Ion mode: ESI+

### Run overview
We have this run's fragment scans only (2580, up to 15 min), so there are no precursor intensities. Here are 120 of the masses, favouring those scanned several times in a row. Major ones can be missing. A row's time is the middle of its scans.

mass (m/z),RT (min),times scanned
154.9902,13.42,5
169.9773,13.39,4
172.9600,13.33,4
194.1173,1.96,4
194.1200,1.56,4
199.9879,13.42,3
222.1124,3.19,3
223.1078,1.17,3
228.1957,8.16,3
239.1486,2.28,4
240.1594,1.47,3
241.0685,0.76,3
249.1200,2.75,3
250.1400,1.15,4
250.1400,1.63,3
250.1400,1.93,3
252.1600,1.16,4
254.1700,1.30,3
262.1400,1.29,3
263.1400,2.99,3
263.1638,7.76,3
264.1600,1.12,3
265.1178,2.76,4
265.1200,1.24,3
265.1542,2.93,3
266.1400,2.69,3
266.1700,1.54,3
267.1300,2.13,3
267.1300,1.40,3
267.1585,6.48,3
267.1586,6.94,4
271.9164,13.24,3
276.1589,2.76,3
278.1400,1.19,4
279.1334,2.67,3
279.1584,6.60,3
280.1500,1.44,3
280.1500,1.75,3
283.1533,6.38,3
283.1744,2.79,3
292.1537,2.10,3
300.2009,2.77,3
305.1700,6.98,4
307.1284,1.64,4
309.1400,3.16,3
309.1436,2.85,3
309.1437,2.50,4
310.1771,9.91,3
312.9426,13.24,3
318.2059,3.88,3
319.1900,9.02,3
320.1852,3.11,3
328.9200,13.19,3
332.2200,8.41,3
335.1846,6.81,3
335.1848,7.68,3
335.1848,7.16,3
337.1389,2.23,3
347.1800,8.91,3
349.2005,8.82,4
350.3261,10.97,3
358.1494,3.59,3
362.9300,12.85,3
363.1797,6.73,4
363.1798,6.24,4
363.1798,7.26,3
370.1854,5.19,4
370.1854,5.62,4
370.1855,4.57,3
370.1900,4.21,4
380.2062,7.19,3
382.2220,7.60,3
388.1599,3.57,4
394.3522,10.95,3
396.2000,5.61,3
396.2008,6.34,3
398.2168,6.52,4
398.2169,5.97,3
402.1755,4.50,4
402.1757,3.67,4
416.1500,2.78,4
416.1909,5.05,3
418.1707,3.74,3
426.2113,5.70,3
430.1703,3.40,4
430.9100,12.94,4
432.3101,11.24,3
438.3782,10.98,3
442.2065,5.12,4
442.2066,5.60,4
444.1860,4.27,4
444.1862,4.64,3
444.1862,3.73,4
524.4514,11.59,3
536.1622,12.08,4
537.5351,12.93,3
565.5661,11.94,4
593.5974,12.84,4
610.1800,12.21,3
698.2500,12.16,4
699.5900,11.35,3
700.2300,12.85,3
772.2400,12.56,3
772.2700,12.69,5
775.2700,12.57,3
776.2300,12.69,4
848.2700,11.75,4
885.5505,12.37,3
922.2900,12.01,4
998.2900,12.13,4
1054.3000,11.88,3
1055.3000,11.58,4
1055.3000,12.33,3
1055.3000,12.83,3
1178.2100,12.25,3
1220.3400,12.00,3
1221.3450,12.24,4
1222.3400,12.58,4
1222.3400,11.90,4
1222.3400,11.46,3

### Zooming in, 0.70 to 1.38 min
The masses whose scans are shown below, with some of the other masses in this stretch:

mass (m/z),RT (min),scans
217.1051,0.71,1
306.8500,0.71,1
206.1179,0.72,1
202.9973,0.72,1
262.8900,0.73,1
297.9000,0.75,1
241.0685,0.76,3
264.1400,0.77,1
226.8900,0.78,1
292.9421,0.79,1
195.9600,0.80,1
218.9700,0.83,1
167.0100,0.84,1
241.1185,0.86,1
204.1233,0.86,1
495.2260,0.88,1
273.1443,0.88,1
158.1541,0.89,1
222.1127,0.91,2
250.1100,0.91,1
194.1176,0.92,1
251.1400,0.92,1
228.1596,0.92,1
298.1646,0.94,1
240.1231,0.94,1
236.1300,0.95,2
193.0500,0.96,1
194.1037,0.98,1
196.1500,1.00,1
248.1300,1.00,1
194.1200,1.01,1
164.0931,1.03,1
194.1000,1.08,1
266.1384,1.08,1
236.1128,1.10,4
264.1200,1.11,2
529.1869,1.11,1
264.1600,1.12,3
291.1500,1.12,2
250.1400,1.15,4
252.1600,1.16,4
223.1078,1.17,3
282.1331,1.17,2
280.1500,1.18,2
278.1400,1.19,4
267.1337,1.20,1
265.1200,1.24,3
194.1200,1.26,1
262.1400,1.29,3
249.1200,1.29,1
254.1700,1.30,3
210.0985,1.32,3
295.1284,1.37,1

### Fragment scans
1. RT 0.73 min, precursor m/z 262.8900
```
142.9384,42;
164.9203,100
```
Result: Likely inorganic or metal-containing ion. This scan alone may not settle the call. Estimated probability 0.78.

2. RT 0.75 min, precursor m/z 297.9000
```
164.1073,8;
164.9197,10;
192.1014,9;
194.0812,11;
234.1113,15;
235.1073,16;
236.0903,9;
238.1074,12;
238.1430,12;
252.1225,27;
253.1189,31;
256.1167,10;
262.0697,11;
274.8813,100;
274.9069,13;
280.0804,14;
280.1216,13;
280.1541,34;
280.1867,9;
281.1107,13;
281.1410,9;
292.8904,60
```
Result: Likely inorganic or metal-containing ion. This scan alone may not settle the call. Estimated probability 0.76.

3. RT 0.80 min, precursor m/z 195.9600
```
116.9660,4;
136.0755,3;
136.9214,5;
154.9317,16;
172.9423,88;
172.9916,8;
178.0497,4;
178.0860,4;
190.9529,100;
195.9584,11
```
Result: Likely inorganic or metal-containing ion. Estimated probability 0.80.

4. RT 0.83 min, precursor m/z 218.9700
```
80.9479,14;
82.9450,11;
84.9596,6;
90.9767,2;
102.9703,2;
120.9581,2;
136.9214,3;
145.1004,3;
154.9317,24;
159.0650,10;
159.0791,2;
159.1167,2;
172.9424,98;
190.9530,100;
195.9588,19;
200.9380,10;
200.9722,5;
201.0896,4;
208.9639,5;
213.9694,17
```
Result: Likely inorganic or metal-containing ion. Estimated probability 0.80.

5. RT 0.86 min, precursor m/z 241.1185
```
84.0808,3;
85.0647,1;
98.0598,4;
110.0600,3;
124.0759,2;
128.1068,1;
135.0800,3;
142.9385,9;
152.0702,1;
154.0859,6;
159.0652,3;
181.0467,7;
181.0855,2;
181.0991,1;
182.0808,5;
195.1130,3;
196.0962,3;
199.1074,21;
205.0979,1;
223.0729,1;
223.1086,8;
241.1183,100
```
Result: Ion formula probably C11H17N2O4+. Estimated probability 0.59.
Fragment ions: 84.0808: C5H10N+; 85.0647: C5H9O+; 98.0598: C5H8NO+; 110.0600: C6H8NO+; 124.0759: C7H10NO+; 128.1068: C7H14NO+; 135.0800: C9H11O+; 152.0702: C8H10NO2+ (C3H7NO2 lost); 154.0859: C8H12NO2+ (C3H5NO2 lost); 159.0652: C7H11O4+ (C4H6N2 lost); 181.0855: C10H13O3+ (CH4N2O lost); 182.0808: C9H12NO3+ (C2H5NO lost); 195.1130: C10H15N2O2+ (CH2O2 lost); 196.0962: C10H14NO3+ (CH3NO lost); 199.1074: C9H15N2O3+ (C2H2O lost); 241.1183: C11H17N2O4+ precursor

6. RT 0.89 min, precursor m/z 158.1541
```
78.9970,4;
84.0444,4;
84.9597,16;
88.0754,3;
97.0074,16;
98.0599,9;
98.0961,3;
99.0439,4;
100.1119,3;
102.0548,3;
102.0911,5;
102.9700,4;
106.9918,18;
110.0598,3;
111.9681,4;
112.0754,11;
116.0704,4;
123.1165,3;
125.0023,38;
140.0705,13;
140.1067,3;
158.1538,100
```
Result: Ion formula probably C9H20NO+. This scan alone may not settle the call.

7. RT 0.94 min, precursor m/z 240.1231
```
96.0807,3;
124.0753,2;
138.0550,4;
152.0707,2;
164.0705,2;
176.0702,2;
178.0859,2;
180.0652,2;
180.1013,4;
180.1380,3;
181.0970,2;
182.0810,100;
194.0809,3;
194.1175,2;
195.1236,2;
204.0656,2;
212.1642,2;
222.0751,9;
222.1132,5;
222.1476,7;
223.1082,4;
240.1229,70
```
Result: Likely formula C12H17NO4 ([M+H]+, ion C12H18NO4+). Estimated probability 0.77.
Fragment ions: 180.1013: C10H14NO2+ (C2H4O2 lost); 182.0810: C9H12NO3+ (C3H6O lost); 240.1229: C12H18NO4+ precursor

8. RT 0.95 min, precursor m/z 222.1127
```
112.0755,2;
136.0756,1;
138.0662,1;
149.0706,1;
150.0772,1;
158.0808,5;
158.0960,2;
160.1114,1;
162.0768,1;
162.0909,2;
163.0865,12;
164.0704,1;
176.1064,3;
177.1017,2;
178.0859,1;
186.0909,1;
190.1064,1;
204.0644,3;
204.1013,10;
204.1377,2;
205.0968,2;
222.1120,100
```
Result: Composition C12H16NO3+; not identified further. Estimated probability 0.98.
Fragment ions: 112.0755: C6H10NO+; 136.0756: C8H10NO+ (C4H6O2 lost); 158.0808: C7H12NO3+ (C5H4 lost); 158.0960: C11H12N+ (CH2O2 + H2O lost); 160.1114: C11H14N+ (CH2O3 lost); 162.0909: C10H12NO+ (C2H4O2 lost); 164.0704: C9H10NO2+ (C3H6O lost); 176.1064: C11H14NO+ (CH2O2 lost); 178.0859: C10H12NO2+ (C2H4O lost); 186.0909: C12H12NO+ (2 H2O lost); 204.1013: C12H14NO2+ (H2O lost); 222.1120: C12H16NO3+ precursor

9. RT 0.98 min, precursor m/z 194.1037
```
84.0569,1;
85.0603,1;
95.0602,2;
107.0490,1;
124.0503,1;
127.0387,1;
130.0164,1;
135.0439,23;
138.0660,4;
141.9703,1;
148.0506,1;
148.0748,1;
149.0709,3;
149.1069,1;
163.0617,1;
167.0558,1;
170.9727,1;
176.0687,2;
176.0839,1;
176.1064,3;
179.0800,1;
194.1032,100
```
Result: Ion formula probably C8H12N5O+. The call may need more than this one scan.

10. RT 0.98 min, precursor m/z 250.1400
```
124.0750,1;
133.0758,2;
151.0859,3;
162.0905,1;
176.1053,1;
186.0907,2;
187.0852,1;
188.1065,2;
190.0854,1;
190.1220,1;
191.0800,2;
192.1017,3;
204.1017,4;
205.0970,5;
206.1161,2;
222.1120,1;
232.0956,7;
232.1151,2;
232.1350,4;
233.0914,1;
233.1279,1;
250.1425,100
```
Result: Unassigned.

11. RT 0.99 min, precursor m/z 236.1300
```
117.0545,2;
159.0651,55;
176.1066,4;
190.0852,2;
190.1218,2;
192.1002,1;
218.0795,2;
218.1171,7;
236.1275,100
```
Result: Likely formula C13H17NO3 ([M+H]+, ion C13H18NO3+).

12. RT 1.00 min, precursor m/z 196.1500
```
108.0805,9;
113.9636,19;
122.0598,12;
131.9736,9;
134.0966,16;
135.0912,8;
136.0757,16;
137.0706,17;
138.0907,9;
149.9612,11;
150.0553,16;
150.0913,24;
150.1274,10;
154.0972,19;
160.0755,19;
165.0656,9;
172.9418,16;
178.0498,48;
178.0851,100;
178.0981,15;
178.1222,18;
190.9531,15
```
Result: Unknown.

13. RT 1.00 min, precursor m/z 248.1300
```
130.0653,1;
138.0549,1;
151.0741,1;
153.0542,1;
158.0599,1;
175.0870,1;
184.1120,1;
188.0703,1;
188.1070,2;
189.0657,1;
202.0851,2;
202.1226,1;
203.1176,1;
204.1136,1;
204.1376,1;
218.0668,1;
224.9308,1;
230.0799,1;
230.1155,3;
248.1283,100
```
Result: By mass alone: 138.0549 C7H8NO2+, 130.0653 C9H8N+. Possible markers: 130.0653 (indole methylene).

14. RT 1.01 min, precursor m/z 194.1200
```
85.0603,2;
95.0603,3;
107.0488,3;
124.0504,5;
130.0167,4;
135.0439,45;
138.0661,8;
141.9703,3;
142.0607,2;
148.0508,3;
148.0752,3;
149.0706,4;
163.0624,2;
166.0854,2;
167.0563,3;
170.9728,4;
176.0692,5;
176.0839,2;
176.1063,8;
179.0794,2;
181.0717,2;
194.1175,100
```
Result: No annotation.

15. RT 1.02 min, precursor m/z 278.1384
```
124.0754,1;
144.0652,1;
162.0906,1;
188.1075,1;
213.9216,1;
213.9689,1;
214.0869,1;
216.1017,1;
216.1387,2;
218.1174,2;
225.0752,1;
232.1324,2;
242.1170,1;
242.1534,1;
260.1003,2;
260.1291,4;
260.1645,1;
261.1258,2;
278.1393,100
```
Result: Composition C15H20NO4+; not identified further.

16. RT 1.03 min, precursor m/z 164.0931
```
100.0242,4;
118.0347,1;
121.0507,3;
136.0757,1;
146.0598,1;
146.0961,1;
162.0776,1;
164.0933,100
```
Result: Ion formula probably C7H10N5+. This scan alone may not settle the call.

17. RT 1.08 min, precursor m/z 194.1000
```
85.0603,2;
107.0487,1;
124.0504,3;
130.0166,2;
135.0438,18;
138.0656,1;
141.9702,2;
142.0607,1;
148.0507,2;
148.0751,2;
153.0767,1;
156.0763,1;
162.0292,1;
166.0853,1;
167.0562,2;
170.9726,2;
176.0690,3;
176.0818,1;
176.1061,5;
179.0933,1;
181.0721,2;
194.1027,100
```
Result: Unknown.

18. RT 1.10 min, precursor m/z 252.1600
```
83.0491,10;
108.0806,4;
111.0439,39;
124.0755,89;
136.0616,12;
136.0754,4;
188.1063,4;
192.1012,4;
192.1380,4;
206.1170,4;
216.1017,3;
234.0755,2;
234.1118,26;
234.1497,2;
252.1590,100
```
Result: Ion formula probably C14H22NO3+. Estimated probability 0.69.
Fragment ions: 83.0491: C5H7O+; 108.0806: C7H10N+; 111.0439: C6H7O2+; 124.0755: C7H10NO+; 136.0754: C8H10NO+; 188.1063: C12H14NO+; 192.1012: C11H14NO2+ (C3H8O lost); 192.1380: C12H18NO+ (C2H4O2 lost); 206.1170: C12H16NO2+ (C2H6O lost); 252.1590: C14H22NO3+ precursor

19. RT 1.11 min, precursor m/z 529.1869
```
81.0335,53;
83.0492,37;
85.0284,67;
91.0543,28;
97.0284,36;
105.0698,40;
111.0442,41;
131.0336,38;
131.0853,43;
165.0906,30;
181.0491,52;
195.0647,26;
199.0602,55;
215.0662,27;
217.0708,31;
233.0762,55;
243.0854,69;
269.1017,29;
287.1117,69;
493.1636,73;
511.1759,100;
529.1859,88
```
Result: Precursor loses H2O to 511.1759. By mass alone: 131.0853 C10H11+, 111.0442 C6H7O2+, 105.0698 C8H9+, 97.0284 C5H5O2+, 91.0543 C7H7+, 85.0284 C4H5O2+, 83.0492 C5H7O+, 81.0335 C5H5O+. Possible markers: 91.0543 (benzyl or tropylium).

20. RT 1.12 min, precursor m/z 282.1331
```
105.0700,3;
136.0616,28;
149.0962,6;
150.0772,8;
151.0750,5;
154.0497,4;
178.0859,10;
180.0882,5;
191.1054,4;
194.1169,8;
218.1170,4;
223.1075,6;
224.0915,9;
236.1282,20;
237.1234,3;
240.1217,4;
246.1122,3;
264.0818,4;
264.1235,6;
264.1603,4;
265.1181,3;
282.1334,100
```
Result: Likely formula C14H19NO5 ([M+H]+, ion C14H20NO5+). Estimated probability 0.93. Likely class: Carboxylic acids and derivatives.
Fragment ions: 105.0700: C8H9+; 149.0962: C10H13O+; 151.0750: C9H11O2+; 154.0497: C7H8NO3+; 178.0859: C10H12NO2+; 191.1054: C12H15O2+ (C2H5NO3 lost); 194.1169: C11H16NO2+ (C3H4O3 lost); 218.1170: C13H16NO2+ (CH2O2 + H2O lost); 224.0915: C11H14NO4+ (C3H6O lost); 236.1282: C13H18NO3+ (CH2O2 lost); 240.1217: C12H18NO4+ (C2H2O lost); 246.1122: C14H16NO3+ (2 H2O lost); 264.1235: C14H18NO4+ (H2O lost); 282.1334: C14H20NO5+ precursor

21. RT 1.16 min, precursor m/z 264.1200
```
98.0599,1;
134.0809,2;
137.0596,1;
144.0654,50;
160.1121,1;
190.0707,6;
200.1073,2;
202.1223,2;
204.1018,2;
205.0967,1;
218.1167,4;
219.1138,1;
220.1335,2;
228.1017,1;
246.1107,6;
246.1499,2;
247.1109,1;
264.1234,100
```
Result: Likely formula C14H17NO4 ([M+H]+, ion C14H18NO4+). Estimated probability 0.76.
Possible structures for C14H17NO4 [M+H]+ (probability): 2-morpholin-4-yl-4-oxo-4-phenylbutanoic acid, O=C(CC(C(=O)O)N1CCOCC1)c1ccccc1: 0.32; other: 0.68
Fragment ions: 134.0809: C5H12NO3+; 144.0654: C6H10NO3+; 218.1167: C13H16NO2+ (CH2O2 lost); 264.1234: C14H18NO4+ precursor

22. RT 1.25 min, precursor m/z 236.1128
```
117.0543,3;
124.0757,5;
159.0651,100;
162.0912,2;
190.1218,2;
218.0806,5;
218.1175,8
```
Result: Likely triacetin, CC(=O)OCC(COC(C)=O)OC(C)=O (C9H14O6, [M+NH4]+). Estimated probability 0.81.
Possible structures for C9H14O6 [M+NH4]+ (probability): triacetin, CC(=O)OCC(COC(C)=O)OC(C)=O: 0.81; 1,1-diacetyloxypropan-2-yl acetate, CC(=O)OC(C)C(OC(C)=O)OC(C)=O: 0.04; other: 0.15
Fragment ions: 159.0651: C7H11O4+ (C2H7NO2 lost)

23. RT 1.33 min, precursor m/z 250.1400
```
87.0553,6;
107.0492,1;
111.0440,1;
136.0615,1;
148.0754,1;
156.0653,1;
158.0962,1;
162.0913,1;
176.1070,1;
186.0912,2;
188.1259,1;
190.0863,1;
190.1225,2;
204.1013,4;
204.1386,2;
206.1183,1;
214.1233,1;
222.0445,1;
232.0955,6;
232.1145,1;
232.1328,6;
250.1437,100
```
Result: By mass alone: 156.0653 C7H10NO3+, 136.0615 C5H6N5+, 111.0440 C6H7O2+, 87.0553 C3H7N2O+. Possible markers: 136.0615 (protonated adenine).

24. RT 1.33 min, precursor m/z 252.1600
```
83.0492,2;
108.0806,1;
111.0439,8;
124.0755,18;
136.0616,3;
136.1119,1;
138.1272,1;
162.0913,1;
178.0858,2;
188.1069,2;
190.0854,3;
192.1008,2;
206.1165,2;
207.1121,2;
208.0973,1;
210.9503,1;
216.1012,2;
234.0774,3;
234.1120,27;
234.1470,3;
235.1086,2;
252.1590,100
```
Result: Ion formula probably C14H22NO3+.

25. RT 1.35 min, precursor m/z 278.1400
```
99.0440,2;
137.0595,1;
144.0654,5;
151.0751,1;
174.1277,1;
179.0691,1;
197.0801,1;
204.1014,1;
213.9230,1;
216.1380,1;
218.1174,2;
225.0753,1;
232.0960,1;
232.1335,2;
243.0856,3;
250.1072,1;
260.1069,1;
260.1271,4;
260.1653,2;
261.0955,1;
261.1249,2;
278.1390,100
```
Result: Ion formula probably C15H20NO4+. Estimated probability 0.79.
Fragment ions: 99.0440: C5H7O2+; 137.0595: C8H9O2+; 144.0654: C6H10NO3+; 151.0751: C9H11O2+; 174.1277: C12H16N+; 179.0691: C10H11O3+ (C5H9NO lost); 197.0801: C10H13O4+ (C5H7N lost); 204.1014: C12H14NO2+ (C3H6O2 lost); 216.1380: C14H18NO+ (CH2O3 lost); 218.1174: C13H16NO2+ (C2H4O2 lost); 232.0960: C13H14NO3+ (C2H6O lost); 232.1335: C14H18NO2+ (CH2O2 lost); 250.1072: C13H16NO4+ (C2H4 lost); 260.1271: C15H18NO3+ (H2O lost); 278.1390: C15H20NO4+ precursor

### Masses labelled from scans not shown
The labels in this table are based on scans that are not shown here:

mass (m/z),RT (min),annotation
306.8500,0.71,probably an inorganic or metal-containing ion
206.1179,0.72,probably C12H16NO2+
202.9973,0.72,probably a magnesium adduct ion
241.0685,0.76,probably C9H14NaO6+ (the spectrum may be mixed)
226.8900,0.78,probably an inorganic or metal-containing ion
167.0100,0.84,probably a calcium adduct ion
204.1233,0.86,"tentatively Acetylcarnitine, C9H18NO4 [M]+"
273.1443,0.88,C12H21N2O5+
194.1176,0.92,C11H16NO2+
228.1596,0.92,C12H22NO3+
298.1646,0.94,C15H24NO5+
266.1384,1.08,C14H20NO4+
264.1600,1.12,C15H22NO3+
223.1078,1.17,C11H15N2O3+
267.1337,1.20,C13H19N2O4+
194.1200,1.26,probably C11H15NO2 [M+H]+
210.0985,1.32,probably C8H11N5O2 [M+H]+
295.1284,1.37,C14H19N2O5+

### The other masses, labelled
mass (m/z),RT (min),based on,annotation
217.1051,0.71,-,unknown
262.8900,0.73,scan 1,probably an inorganic or metal-containing ion
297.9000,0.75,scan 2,probably an inorganic or metal-containing ion
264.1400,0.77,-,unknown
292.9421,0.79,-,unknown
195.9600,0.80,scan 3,probably an inorganic or metal-containing ion
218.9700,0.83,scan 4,probably an inorganic or metal-containing ion
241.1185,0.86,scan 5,tentatively C11H17N2O4+
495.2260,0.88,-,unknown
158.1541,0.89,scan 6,tentatively C9H20NO+
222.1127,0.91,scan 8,C12H16NO3+
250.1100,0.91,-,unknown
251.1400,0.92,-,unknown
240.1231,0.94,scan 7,probably C12H17NO4 [M+H]+
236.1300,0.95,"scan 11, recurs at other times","probably C13H17NO3 [M+H]+ (perhaps background, or a peak's tail)"
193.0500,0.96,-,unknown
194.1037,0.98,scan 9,tentatively C8H12N5O+
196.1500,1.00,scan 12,unknown
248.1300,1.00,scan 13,unknown
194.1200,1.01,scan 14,unknown
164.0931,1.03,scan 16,tentatively C7H10N5+
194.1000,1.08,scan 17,unknown
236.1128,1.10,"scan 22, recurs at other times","likely triacetin, C9H14O6 [M+NH4]+ (perhaps background, or a peak's tail)"
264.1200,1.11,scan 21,probably C14H17NO4 [M+H]+
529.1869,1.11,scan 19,unknown
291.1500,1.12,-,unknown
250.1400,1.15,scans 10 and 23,unknown
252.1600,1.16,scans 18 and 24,tentatively C14H22NO3+
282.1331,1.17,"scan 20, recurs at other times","probably C14H19NO5 [M+H]+ (perhaps background, or a peak's tail)"
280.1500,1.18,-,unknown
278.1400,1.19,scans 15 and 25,probably C15H20NO4+
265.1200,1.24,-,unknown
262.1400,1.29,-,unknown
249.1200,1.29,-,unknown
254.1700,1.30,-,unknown